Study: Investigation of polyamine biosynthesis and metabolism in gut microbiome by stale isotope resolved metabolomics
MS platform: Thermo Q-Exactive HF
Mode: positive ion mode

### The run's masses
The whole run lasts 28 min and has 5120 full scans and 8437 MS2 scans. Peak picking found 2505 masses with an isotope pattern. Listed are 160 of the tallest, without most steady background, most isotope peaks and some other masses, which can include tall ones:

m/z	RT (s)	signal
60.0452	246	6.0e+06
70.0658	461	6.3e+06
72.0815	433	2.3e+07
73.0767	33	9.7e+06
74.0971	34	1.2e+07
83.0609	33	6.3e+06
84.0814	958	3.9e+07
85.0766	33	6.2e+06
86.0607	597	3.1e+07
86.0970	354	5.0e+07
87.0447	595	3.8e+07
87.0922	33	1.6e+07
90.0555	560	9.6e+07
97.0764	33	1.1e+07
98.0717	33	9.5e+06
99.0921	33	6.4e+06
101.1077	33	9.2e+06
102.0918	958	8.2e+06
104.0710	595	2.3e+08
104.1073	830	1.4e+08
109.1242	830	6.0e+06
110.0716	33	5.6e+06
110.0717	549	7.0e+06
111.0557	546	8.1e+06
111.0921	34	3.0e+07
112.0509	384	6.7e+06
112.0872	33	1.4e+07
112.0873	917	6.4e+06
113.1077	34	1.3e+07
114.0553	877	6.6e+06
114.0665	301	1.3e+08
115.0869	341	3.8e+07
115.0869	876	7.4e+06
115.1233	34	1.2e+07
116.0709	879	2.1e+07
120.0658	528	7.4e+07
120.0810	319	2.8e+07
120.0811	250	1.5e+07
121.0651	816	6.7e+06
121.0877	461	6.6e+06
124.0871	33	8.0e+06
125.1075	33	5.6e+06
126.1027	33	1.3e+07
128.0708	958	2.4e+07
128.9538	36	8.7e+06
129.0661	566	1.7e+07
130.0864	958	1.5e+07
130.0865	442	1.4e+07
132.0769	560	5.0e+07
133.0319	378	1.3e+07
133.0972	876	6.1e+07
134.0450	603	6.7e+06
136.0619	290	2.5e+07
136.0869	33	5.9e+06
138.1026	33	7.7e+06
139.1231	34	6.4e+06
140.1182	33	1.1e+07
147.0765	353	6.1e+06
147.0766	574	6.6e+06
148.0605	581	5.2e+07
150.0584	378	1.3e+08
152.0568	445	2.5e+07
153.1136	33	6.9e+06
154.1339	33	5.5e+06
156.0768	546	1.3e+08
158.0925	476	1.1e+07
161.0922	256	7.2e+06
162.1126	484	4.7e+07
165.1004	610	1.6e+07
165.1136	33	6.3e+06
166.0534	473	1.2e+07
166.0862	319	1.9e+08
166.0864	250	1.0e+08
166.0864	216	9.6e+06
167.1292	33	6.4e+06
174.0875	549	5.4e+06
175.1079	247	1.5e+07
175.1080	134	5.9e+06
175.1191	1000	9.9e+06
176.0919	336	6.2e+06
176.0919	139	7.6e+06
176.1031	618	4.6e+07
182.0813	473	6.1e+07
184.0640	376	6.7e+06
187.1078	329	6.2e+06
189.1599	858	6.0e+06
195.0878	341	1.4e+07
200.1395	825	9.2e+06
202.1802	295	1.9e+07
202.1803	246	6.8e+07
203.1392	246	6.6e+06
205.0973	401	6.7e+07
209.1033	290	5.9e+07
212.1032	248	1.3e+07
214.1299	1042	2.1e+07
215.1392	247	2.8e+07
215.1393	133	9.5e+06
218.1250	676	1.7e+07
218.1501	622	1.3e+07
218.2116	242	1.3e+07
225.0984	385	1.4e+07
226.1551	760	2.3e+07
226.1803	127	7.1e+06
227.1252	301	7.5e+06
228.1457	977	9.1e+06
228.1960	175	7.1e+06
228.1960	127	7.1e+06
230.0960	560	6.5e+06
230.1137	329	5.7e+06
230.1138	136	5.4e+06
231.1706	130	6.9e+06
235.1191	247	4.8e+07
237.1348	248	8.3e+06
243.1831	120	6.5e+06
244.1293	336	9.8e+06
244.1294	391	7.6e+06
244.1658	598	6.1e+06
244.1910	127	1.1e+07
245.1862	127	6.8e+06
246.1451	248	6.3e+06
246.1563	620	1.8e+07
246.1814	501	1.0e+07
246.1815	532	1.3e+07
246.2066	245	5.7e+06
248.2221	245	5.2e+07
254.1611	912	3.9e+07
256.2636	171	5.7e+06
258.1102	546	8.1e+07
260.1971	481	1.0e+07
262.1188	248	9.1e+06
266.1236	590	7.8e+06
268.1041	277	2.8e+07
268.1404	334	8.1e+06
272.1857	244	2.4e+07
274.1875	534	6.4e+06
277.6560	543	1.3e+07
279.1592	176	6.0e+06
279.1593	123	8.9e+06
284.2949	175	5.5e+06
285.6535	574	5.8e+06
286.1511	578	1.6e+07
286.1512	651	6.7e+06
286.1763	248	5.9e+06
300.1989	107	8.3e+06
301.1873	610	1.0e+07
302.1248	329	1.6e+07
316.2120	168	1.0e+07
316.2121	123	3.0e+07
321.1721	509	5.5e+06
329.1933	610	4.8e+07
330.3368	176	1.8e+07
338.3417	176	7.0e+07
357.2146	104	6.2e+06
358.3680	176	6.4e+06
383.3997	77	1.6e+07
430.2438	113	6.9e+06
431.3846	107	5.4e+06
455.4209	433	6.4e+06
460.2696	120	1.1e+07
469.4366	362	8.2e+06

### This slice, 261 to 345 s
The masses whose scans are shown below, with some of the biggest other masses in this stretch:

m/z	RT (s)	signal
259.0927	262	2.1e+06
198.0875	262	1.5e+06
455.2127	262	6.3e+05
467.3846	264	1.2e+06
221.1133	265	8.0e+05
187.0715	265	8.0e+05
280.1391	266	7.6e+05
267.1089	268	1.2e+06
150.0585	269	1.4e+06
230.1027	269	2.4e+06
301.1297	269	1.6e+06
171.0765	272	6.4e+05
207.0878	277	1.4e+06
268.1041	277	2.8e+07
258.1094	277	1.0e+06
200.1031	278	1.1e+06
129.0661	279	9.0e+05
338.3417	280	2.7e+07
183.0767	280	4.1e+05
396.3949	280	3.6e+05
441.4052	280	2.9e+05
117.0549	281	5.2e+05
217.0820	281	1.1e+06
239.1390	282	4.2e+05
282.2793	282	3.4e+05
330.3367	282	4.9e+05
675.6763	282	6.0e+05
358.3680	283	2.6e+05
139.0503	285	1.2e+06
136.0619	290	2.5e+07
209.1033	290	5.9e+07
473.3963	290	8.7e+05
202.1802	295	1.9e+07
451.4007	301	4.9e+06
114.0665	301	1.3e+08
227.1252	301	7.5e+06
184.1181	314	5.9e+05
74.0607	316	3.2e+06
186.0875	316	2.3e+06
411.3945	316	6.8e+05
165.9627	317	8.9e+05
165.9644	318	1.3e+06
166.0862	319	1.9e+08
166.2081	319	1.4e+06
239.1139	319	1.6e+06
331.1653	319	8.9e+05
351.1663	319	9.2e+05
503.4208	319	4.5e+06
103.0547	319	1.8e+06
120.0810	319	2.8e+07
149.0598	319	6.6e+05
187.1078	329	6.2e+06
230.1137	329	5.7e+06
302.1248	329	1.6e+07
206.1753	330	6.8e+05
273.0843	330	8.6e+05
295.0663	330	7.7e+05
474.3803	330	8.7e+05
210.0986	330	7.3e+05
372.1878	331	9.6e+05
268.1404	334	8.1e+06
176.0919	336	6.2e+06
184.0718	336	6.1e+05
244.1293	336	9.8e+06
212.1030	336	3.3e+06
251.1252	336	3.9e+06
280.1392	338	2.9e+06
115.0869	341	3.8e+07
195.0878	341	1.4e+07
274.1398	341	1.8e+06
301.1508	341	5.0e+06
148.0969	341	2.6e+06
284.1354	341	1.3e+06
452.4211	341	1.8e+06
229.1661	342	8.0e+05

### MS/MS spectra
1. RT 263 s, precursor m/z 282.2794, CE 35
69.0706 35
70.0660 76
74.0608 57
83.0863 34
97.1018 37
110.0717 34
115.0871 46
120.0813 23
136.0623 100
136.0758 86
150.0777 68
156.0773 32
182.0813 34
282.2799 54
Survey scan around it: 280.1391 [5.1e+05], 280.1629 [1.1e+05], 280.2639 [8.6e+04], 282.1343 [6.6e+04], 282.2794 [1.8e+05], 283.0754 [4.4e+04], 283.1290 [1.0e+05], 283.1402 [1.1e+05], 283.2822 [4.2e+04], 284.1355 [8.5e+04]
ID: Best ion formula, uncertain: C18H36NO+.

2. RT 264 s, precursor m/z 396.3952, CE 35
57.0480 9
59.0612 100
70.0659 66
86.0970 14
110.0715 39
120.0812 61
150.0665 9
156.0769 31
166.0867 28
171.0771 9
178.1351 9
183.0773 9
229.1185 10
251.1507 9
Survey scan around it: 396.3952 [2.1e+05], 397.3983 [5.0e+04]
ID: Best ion formula, uncertain: C24H50N3O+. This ion alone may not settle the call.
Annotated peaks: 59.0612 = C2H7N2+; 70.0659 = C4H8N+; 86.0970 = C5H12N+; 110.0715 = C5H8N3+; 120.0812 = C8H10N+

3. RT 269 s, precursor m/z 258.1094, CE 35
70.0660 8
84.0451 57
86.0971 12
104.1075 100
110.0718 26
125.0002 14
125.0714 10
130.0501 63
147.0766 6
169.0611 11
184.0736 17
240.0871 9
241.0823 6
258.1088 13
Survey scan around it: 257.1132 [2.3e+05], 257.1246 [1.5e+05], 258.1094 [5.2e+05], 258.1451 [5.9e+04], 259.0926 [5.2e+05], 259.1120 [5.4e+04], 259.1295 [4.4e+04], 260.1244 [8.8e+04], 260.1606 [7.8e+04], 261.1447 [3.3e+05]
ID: Best ion formula, uncertain: C8H21NO6P+.
Annotated peaks: 70.0660 = C4H8N+; 84.0451 = C4H6NO+; 86.0971 = C5H12N+; 104.1075 = C5H14NO+; 125.0002 = C2H6O4P+; 130.0501 = C5H8NO3+; 184.0736 = C5H15NO4P+ (loss of C3H6O2); 258.1088 = C8H21NO6P+ precursor

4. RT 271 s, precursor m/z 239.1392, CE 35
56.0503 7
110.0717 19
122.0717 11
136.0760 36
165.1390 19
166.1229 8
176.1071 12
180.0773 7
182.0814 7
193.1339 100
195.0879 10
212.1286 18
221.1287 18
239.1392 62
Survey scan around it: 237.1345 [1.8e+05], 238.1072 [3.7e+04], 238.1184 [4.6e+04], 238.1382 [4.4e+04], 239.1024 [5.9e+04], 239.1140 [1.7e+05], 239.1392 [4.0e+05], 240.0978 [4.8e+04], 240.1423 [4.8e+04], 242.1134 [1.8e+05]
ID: [M+H]+ of C12H18N2O3; probably NCCCNC(Cc1ccc(O)cc1)C(=O)O or a near isomer.
Annotated peaks: 56.0503 = C3H6N+; 136.0760 = C8H10NO+; 165.1390 = C10H17N2+ (loss of C2H2O3); 166.1229 = C10H16NO+ (loss of C2H3NO2); 176.1071 = C11H14NO+ (loss of CH5NO2); 182.0814 = C9H12NO3+ (loss of C3H7N); 193.1339 = C11H17N2O+ (loss of CH2O2); 212.1286 = C11H18NO3+ (loss of HCN); 221.1287 = C12H17N2O2+ (loss of H2O); 239.1392 = C12H19N2O3+ precursor
Structure candidates for C12H18N2O3 [M+H]+, most likely first: NCCCNC(Cc1ccc(O)cc1)C(=O)O: 0.49; other: 0.51

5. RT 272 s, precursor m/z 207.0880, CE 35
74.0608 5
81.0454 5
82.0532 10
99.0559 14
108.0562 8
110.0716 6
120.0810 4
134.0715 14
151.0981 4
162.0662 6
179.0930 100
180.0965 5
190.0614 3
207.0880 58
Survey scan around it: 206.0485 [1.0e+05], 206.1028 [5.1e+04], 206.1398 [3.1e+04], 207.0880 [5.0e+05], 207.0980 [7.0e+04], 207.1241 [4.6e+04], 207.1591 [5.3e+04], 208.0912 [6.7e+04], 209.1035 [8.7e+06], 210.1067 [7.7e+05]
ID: Tentatively CC1NC(=O)C(=Cc2cnc[nH]2)NC1=O (C9H10N4O2, [M+H]+).
Annotated peaks: 74.0608 = C3H8NO+; 81.0454 = C4H5N2+; 99.0559 = C4H7N2O+; 108.0562 = C5H6N3+ (loss of C4H5NO2); 110.0716 = C5H8N3+ (loss of C4H3NO2); 120.0810 = C8H10N+ (loss of CHN3O2); 134.0715 = C7H8N3+ (loss of C2H3NO2); 162.0662 = C8H8N3O+ (loss of CH3NO); 179.0930 = C8H11N4O+ (loss of CO); 207.0880 = C9H11N4O2+ precursor
Structure candidates for C9H10N4O2 [M+H]+, most likely first: CC1NC(=O)C(=Cc2cnc[nH]2)NC1=O: 0.58; other: 0.42

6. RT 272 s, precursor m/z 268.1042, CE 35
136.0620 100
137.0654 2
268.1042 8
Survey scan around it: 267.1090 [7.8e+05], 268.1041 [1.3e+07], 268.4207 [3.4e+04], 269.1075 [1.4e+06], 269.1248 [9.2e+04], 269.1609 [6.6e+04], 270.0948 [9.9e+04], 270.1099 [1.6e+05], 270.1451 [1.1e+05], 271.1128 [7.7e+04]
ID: [M+H]+ of C10H13N5O4, probably Adenosine, Nc1ncnc2c1ncn2C1OC(CO)C(O)C1O.
Annotated peaks: 136.0620 = C5H6N5+ protonated adenine; 268.1042 = C10H14N5O4+ precursor
Structure candidates for C10H13N5O4 [M+H]+, most likely first: Adenosine, Nc1ncnc2c1ncn2C1OC(CO)C(O)C1O: 0.78; other: 0.22

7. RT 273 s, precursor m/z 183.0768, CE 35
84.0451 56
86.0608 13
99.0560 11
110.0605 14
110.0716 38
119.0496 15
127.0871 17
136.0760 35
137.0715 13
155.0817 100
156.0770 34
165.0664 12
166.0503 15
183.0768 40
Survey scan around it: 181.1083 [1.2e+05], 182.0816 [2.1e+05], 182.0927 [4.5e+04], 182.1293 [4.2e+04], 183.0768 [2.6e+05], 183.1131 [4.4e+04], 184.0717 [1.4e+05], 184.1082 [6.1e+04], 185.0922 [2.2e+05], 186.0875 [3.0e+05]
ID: The ion is C8H11N2O3+.
Annotated peaks: 84.0451 = C4H6NO+ (loss of C4H5NO2); 86.0608 = C4H8NO+ (loss of C4H3NO2); 99.0560 = C4H7N2O+ (loss of C4H4O2); 110.0605 = C6H8NO+ (loss of C2H3NO2); 127.0871 = C6H11N2O+ (loss of C2O2); 137.0715 = C7H9N2O+ (loss of CH2O2); 155.0817 = C7H11N2O2+ (loss of CO); 165.0664 = C8H9N2O2+ (loss of H2O); 166.0503 = C8H8NO3+ (loss of NH3); 183.0768 = C8H11N2O3+ precursor

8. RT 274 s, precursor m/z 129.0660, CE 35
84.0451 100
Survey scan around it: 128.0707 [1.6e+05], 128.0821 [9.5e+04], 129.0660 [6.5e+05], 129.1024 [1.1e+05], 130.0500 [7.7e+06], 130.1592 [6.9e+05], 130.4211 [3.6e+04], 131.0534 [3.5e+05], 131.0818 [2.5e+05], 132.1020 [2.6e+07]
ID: The ion is C5H9N2O2+.
Annotated peaks: 84.0451 = C4H6NO+ (loss of CH3NO)

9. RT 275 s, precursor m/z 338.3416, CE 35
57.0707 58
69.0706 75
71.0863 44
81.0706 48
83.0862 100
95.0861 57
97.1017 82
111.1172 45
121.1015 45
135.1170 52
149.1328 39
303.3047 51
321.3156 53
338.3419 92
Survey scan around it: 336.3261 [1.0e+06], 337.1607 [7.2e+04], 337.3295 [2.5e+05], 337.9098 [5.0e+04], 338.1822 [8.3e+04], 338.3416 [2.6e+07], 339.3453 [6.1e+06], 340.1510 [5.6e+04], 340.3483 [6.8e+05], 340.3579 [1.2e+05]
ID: The ion is C22H44NO+. Class: Fatty Acyls. Possibly formed in the source.
Annotated peaks: 57.0707 = C4H9+; 69.0706 = C5H9+; 71.0863 = C5H11+; 81.0706 = C6H9+; 83.0862 = C6H11+; 95.0861 = C7H11+; 97.1017 = C7H13+; 111.1172 = C8H15+; 121.1015 = C9H13+; 135.1170 = C10H15+; 149.1328 = C11H17+; 321.3156 = C22H41O+ (loss of NH3); 338.3419 = C22H44NO+ precursor

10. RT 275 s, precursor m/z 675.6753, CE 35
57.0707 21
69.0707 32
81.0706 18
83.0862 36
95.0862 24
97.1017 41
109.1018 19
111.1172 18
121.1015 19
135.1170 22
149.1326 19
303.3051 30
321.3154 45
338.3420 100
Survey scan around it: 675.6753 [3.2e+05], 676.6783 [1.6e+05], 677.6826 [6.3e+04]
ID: The ion is C44H87N2O2+. Class: Fatty Acyls.
Annotated peaks: 57.0707 = C4H9+; 69.0707 = C5H9+; 81.0706 = C6H9+; 83.0862 = C6H11+; 95.0862 = C7H11+; 97.1017 = C7H13+; 109.1018 = C8H13+; 111.1172 = C8H15+; 121.1015 = C9H13+; 135.1170 = C10H15+; 149.1326 = C11H17+; 303.3051 = C22H39+; 321.3154 = C22H41O+; 338.3420 = C22H44NO+

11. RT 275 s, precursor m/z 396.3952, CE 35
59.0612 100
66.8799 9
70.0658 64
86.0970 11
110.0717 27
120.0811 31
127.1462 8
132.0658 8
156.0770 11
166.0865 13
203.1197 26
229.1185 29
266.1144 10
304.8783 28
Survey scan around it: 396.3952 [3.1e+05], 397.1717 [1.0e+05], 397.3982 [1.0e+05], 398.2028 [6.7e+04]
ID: Low-mass fragments fit 156.0770 C6H10N3O2+, 132.0658 C5H10NO3+, 120.0811 C8H10N+, 110.0717 C5H8N3+, 86.0970 C5H12N+, 70.0658 C4H8N+. Often a marker: 120.0811 (phenylalanine immonium), 110.0717 (histidine immonium), 70.0658 (proline immonium); isomers are possible. No formula scored well. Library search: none.

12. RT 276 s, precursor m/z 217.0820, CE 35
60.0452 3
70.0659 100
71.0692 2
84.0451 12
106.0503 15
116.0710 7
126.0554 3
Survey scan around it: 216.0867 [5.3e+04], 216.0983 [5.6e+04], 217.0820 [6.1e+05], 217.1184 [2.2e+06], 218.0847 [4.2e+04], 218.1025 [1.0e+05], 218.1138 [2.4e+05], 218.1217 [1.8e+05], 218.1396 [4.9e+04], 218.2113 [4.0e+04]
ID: The ion is C8H13N2O5+. Class: Carboxylic acids and derivatives.
Annotated peaks: 70.0659 = C4H8N+; 84.0451 = C4H6NO+; 106.0503 = C3H8NO3+; 116.0710 = C5H10NO2+
Structure candidates for C8H12N2O5 [M+H]+, most likely first: O=C1CCC(C(=O)NC(CO)C(=O)O)N1: 0.41; other: 0.59

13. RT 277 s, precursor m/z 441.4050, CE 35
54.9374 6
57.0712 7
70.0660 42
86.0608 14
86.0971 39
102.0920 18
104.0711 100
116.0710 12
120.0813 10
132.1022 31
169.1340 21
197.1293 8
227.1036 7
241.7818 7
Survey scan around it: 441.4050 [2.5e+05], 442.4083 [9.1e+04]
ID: Best ion formula, uncertain: C26H53N2O3+.
Annotated peaks: 70.0660 = C4H8N+; 86.0608 = C4H8NO+; 86.0971 = C5H12N+; 102.0920 = C5H12NO+; 104.0711 = C4H10NO2+; 116.0710 = C5H10NO2+; 120.0813 = C8H10N+; 132.1022 = C6H14NO2+; 169.1340 = C9H17N2O+; 197.1293 = C10H17N2O2+

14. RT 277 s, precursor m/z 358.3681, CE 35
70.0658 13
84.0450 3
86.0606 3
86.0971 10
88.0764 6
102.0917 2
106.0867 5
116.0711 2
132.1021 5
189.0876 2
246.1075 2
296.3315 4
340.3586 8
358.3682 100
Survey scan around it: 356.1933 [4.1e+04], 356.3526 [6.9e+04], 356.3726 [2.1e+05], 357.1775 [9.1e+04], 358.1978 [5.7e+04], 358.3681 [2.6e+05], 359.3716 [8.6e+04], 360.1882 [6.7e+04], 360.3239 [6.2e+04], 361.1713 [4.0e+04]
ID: Best ion formula, uncertain: C22H48NO2+.
Annotated peaks: 296.3315 = C20H42N+ (loss of C2H6O2); 340.3586 = C22H46NO+ (loss of H2O); 358.3682 = C22H48NO2+ precursor

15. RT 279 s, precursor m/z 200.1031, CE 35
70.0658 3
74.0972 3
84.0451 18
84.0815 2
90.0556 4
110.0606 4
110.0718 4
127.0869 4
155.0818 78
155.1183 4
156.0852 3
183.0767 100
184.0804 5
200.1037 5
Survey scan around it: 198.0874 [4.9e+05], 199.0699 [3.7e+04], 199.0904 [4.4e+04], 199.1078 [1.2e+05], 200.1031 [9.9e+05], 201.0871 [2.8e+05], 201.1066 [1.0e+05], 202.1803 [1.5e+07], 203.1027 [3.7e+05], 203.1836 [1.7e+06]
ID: The ion is C8H14N3O3+. Class: Carboxylic acids and derivatives.
Annotated peaks: 84.0451 = C4H6NO+; 155.0818 = C7H11N2O2+ (loss of CH3NO); 183.0767 = C8H11N2O3+ (loss of NH3); 200.1037 = C8H14N3O3+ precursor
Structure candidates for C8H13N3O3 [M+H]+, most likely first: 3-[(2S,5S)-5-methyl-3,6-dioxopiperazin-2-yl]propanamide, CC1NC(=O)C(CCC(N)=O)NC1=O: 0.27; other: 0.73

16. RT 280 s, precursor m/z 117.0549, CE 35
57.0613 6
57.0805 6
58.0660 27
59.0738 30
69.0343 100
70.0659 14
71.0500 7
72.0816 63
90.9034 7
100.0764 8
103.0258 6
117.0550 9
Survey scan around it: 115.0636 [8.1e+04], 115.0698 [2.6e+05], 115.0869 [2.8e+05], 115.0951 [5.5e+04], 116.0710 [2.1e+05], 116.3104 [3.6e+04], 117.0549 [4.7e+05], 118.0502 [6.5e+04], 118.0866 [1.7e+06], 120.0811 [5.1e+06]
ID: Low-mass fragments fit 69.0343 C4H5O+. No formula scored well. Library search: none.

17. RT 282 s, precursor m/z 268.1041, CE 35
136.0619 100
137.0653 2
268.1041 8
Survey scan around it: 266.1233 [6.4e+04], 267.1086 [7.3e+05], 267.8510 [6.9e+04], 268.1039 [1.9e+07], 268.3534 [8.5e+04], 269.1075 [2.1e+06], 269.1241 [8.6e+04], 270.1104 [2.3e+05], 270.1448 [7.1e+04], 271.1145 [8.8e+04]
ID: [M+H]+ of C10H13N5O4, probably Adenosine, Nc1ncnc2c1ncn2C1OC(CO)C(O)C1O.
Annotated peaks: 136.0619 = C5H6N5+ protonated adenine; 268.1041 = C10H14N5O4+ precursor
Structure candidates for C10H13N5O4 [M+H]+, most likely first: Adenosine, Nc1ncnc2c1ncn2C1OC(CO)C(O)C1O: 0.78; other: 0.22

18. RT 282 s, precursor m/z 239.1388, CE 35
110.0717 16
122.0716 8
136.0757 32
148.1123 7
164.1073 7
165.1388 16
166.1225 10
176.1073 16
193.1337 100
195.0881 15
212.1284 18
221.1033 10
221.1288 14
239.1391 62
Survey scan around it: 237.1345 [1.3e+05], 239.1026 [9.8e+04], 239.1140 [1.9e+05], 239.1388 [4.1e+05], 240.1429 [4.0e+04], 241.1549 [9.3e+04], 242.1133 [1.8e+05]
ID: [M+H]+ of C12H18N2O3; probably NCCCNC(Cc1ccc(O)cc1)C(=O)O or a near isomer.
Annotated peaks: 136.0757 = C8H10NO+; 148.1123 = C10H14N+ (loss of C2H5NO3); 164.1073 = C10H14NO+ (loss of C2H5NO2); 165.1388 = C10H17N2+ (loss of C2H2O3); 166.1225 = C10H16NO+ (loss of C2H3NO2); 176.1073 = C11H14NO+ (loss of CH5NO2); 193.1337 = C11H17N2O+ (loss of CH2O2); 212.1284 = C11H18NO3+ (loss of HCN); 221.1288 = C12H17N2O2+ (loss of H2O); 239.1391 = C12H19N2O3+ precursor
Structure candidates for C12H18N2O3 [M+H]+, most likely first: NCCCNC(Cc1ccc(O)cc1)C(=O)O: 0.49; other: 0.51

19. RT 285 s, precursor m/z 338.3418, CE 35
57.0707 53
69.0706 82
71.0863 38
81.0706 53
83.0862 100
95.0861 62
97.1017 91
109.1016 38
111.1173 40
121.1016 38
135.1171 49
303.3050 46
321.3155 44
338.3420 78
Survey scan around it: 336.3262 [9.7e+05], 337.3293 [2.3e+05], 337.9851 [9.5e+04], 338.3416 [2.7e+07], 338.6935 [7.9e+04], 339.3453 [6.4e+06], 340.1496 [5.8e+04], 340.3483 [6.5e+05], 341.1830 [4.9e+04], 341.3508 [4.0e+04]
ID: The ion is C22H44NO+. Class: Fatty Acyls. Possibly formed in the source.
Annotated peaks: 57.0707 = C4H9+; 69.0706 = C5H9+; 71.0863 = C5H11+; 81.0706 = C6H9+; 83.0862 = C6H11+; 95.0861 = C7H11+; 97.1017 = C7H13+; 109.1016 = C8H13+; 111.1173 = C8H15+; 121.1016 = C9H13+; 135.1171 = C10H15+; 303.3050 = C22H39+ (loss of H2O + NH3); 321.3155 = C22H41O+ (loss of NH3); 338.3420 = C22H44NO+ precursor

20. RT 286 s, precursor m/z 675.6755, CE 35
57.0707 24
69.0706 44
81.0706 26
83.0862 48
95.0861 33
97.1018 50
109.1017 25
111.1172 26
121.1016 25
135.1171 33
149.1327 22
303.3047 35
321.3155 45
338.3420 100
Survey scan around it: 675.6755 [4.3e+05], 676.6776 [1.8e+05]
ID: The ion is C44H87N2O2+. Class: Fatty Acyls.
Annotated peaks: 57.0707 = C4H9+; 69.0706 = C5H9+; 81.0706 = C6H9+; 83.0862 = C6H11+; 95.0861 = C7H11+; 97.1018 = C7H13+; 109.1017 = C8H13+; 111.1172 = C8H15+; 121.1016 = C9H13+; 135.1171 = C10H15+; 149.1327 = C11H17+; 321.3155 = C22H41O+; 338.3420 = C22H44NO+

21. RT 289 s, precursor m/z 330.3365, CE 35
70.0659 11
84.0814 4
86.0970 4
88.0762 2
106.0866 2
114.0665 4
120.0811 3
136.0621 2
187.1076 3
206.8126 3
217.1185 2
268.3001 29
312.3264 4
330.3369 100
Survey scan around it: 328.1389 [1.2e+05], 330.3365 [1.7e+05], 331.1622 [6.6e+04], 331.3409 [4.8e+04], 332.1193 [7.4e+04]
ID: Best ion formula, uncertain: C20H44NO2+.
Annotated peaks: 70.0659 = C4H8N+; 84.0814 = C5H10N+; 86.0970 = C5H12N+; 88.0762 = C4H10NO+; 106.0866 = C4H12NO2+; 268.3001 = C18H38N+ (loss of C2H6O2); 312.3264 = C20H42NO+ (loss of H2O); 330.3369 = C20H44NO2+ precursor

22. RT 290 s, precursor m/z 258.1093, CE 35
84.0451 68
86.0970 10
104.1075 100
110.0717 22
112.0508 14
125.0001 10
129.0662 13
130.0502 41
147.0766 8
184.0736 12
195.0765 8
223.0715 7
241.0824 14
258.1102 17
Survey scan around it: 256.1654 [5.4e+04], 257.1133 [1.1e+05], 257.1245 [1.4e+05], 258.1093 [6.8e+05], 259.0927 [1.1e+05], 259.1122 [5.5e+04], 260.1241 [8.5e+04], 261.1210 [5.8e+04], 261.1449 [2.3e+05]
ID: Best ion formula, uncertain: C8H21NO6P+.
Annotated peaks: 84.0451 = C4H6NO+; 86.0970 = C5H12N+; 104.1075 = C5H14NO+; 125.0001 = C2H6O4P+; 130.0502 = C5H8NO3+; 184.0736 = C5H15NO4P+ (loss of C3H6O2); 258.1102 = C8H21NO6P+ precursor

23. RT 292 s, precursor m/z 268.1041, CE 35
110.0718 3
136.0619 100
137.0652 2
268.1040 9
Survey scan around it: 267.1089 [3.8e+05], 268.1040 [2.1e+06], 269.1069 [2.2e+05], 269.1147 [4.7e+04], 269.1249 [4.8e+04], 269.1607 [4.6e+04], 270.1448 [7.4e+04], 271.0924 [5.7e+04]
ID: [M+H]+ of C10H13N5O4, probably Adenosine, Nc1ncnc2c1ncn2C1OC(CO)C(O)C1O. Class: Purine nucleosides.
Annotated peaks: 136.0619 = C5H6N5+ protonated adenine; 268.1040 = C10H14N5O4+ precursor
Structure candidates for C10H13N5O4 [M+H]+, most likely first: Adenosine, Nc1ncnc2c1ncn2C1OC(CO)C(O)C1O: 0.71; other: 0.29

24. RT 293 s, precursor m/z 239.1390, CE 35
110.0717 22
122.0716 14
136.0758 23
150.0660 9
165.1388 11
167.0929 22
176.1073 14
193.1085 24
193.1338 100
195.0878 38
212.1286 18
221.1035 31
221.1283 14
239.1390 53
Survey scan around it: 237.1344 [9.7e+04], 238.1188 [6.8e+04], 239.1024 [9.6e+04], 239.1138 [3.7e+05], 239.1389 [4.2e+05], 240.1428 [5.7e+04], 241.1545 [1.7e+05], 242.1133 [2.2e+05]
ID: [M+H]+ of C12H18N2O3, probably NCCCNC(Cc1ccc(O)cc1)C(=O)O. The spectrum may be mixed.

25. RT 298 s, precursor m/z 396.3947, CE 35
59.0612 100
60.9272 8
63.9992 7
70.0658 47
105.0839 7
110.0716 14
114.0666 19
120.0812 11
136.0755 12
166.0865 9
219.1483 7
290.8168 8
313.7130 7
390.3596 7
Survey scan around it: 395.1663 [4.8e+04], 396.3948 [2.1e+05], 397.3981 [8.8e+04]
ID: Low-mass fragments fit 120.0812 C8H10N+, 114.0666 C4H8N3O+, 110.0716 C5H8N3+, 70.0658 C4H8N+. Often a marker: 70.0658 (proline immonium); isomers are possible. No formula scored well. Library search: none.

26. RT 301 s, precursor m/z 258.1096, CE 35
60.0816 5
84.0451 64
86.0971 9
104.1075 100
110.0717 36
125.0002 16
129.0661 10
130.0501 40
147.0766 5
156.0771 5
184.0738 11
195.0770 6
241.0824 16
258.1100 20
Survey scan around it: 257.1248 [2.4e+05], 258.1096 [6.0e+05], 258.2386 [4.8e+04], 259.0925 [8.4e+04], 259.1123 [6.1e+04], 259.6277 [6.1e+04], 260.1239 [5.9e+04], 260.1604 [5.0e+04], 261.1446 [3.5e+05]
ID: Best ion formula, uncertain: C8H21NO6P+.
Annotated peaks: 60.0816 = C3H10N+; 84.0451 = C4H6NO+; 86.0971 = C5H12N+; 104.1075 = C5H14NO+; 125.0002 = C2H6O4P+; 130.0501 = C5H8NO3+; 184.0738 = C5H15NO4P+ (loss of C3H6O2); 258.1100 = C8H21NO6P+ precursor

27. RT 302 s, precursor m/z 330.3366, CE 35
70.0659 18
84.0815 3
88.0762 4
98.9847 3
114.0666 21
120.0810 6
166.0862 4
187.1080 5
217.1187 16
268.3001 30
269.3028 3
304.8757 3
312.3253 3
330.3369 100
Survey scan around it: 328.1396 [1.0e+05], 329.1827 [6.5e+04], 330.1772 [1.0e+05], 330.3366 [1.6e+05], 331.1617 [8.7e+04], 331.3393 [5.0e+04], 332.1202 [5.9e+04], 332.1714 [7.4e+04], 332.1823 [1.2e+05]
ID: Best ion formula, uncertain: C20H44NO2+.

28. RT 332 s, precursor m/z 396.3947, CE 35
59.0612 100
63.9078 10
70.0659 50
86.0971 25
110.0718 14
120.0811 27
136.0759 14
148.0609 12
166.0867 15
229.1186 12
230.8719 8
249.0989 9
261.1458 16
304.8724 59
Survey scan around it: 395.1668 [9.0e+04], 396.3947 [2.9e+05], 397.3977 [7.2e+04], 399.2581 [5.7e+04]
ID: The ion is C24H50N3O+. This ion alone may not settle the call.
Annotated peaks: 59.0612 = C2H7N2+; 70.0659 = C4H8N+; 86.0971 = C5H12N+; 110.0718 = C5H8N3+; 120.0811 = C8H10N+; 136.0759 = C8H10NO+

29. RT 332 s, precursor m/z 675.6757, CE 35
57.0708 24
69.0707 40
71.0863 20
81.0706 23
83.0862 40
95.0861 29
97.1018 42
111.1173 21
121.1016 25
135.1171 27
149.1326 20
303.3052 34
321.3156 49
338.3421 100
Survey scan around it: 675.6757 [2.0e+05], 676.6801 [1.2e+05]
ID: The ion is C44H87N2O2+. Class: Fatty Acyls.
Annotated peaks: 57.0708 = C4H9+; 69.0707 = C5H9+; 71.0863 = C5H11+; 81.0706 = C6H9+; 83.0862 = C6H11+; 95.0861 = C7H11+; 97.1018 = C7H13+; 111.1173 = C8H15+; 121.1016 = C9H13+; 135.1171 = C10H15+; 149.1326 = C11H17+; 303.3052 = C22H39+; 321.3156 = C22H41O+; 338.3421 = C22H44NO+

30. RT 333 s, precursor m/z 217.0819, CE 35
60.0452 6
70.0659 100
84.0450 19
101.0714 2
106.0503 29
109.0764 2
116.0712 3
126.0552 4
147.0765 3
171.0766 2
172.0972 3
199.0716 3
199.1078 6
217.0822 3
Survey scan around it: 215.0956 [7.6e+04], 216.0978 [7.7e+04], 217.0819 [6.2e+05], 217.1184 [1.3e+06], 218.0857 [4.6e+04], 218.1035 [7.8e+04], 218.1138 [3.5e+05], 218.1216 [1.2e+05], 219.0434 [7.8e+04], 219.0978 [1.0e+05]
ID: The ion is C8H13N2O5+. Class: Carboxylic acids and derivatives.
Annotated peaks: 60.0452 = C2H6NO+; 70.0659 = C4H8N+; 84.0450 = C4H6NO+; 106.0503 = C3H8NO3+; 217.0822 = C8H13N2O5+ precursor
Structure candidates for C8H12N2O5 [M+H]+, most likely first: O=C1CCC(C(=O)NC(CO)C(=O)O)N1: 0.41; other: 0.59

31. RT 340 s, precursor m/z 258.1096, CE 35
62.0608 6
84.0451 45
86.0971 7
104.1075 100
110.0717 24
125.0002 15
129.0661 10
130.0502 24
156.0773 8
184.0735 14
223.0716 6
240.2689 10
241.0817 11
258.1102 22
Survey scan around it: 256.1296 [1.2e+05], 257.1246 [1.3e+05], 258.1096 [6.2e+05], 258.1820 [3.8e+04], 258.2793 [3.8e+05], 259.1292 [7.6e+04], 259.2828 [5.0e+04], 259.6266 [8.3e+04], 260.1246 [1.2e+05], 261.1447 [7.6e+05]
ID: Best ion formula, uncertain: C8H21NO6P+.
Annotated peaks: 62.0608 = C2H8NO+; 84.0451 = C4H6NO+; 86.0971 = C5H12N+; 104.1075 = C5H14NO+; 125.0002 = C2H6O4P+; 130.0502 = C5H8NO3+; 184.0735 = C5H15NO4P+ (loss of C3H6O2); 258.1102 = C8H21NO6P+ precursor

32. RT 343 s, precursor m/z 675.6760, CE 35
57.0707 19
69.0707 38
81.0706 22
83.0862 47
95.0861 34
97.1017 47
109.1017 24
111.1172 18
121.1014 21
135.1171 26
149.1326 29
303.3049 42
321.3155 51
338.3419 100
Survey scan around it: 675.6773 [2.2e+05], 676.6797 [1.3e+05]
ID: The ion is C44H87N2O2+. Class: Fatty Acyls.
Annotated peaks: 57.0707 = C4H9+; 69.0707 = C5H9+; 81.0706 = C6H9+; 83.0862 = C6H11+; 95.0861 = C7H11+; 97.1017 = C7H13+; 109.1017 = C8H13+; 111.1172 = C8H15+; 121.1014 = C9H13+; 135.1171 = C10H15+; 149.1326 = C11H17+; 303.3049 = C22H39+; 321.3155 = C22H41O+; 338.3419 = C22H44NO+

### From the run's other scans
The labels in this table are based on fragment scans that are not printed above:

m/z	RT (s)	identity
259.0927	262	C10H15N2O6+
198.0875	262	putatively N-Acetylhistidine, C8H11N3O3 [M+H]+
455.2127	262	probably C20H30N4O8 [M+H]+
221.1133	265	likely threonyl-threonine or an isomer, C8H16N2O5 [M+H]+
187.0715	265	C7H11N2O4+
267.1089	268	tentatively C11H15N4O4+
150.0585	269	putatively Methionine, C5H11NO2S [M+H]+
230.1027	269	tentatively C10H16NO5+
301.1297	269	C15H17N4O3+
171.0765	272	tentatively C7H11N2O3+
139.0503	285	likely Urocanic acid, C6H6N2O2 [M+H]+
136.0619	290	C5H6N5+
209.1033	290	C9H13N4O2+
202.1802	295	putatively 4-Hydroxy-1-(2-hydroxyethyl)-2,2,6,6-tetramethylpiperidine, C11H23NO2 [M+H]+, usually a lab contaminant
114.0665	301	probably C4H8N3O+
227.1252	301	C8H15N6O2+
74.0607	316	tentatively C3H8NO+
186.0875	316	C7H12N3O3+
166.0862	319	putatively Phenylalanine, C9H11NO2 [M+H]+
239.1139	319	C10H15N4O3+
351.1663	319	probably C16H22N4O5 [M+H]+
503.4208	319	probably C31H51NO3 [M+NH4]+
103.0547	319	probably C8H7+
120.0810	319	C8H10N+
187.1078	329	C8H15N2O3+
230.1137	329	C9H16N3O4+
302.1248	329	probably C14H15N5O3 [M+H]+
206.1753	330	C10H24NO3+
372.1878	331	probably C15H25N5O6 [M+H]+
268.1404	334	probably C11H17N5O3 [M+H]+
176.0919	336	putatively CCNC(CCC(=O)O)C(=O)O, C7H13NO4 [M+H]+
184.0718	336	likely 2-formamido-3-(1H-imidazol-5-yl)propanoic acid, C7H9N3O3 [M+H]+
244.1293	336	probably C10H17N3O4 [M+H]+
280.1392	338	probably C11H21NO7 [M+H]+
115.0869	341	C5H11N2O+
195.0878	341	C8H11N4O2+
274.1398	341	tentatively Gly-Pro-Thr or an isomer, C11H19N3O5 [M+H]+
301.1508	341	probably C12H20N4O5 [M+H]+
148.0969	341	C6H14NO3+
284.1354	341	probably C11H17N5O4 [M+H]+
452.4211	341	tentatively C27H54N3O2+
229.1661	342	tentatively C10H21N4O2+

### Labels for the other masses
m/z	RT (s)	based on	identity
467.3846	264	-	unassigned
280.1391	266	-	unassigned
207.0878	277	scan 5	tentatively CC1NC(=O)C(=Cc2cnc[nH]2)NC1=O, C9H10N4O2 [M+H]+
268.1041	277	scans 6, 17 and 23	likely Adenosine, C10H13N5O4 [M+H]+
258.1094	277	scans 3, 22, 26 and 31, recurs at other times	tentatively C8H21NO6P+ (perhaps background, or a peak's tail)
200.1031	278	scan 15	C8H14N3O3+
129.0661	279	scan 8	C5H9N2O2+
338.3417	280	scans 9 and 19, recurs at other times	C22H44NO+ (perhaps background, or a peak's tail)
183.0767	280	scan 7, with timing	C8H11N2O3+, probably an in-source fragment of the molecule that gives 200.1031 (C8H14N3O3+)
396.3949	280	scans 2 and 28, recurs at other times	tentatively C24H50N3O+ (perhaps background, or a peak's tail)
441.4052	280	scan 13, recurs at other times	tentatively C26H53N2O3+ (perhaps background, or a peak's tail)
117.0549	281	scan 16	unassigned
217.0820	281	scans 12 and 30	C8H13N2O5+
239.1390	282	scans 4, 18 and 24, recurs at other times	likely NCCCNC(Cc1ccc(O)cc1)C(=O)O or an isomer, C12H18N2O3 [M+H]+ (perhaps background, or a peak's tail)
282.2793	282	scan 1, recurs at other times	tentatively C18H36NO+ (perhaps background, or a peak's tail)
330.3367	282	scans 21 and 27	tentatively C20H44NO2+
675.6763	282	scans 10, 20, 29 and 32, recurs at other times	C44H87N2O2+ (perhaps background, or a peak's tail)
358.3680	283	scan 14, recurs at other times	tentatively C22H48NO2+ (perhaps background, or a peak's tail)
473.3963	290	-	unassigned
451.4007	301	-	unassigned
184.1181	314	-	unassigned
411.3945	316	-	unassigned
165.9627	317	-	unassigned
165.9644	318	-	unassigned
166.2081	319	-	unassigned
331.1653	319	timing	probably [2M+H]+ of the molecule that gives 166.0862 (putatively Phenylalanine)
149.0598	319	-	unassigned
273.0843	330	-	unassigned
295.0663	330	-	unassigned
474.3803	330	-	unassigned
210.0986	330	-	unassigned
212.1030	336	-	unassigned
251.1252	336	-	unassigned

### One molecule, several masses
- At 319 s, 2 masses probably come from one molecule, putatively Phenylalanine (C9H11NO2): 166.0862 [M+H]+ and 331.1653 [2M+H]+.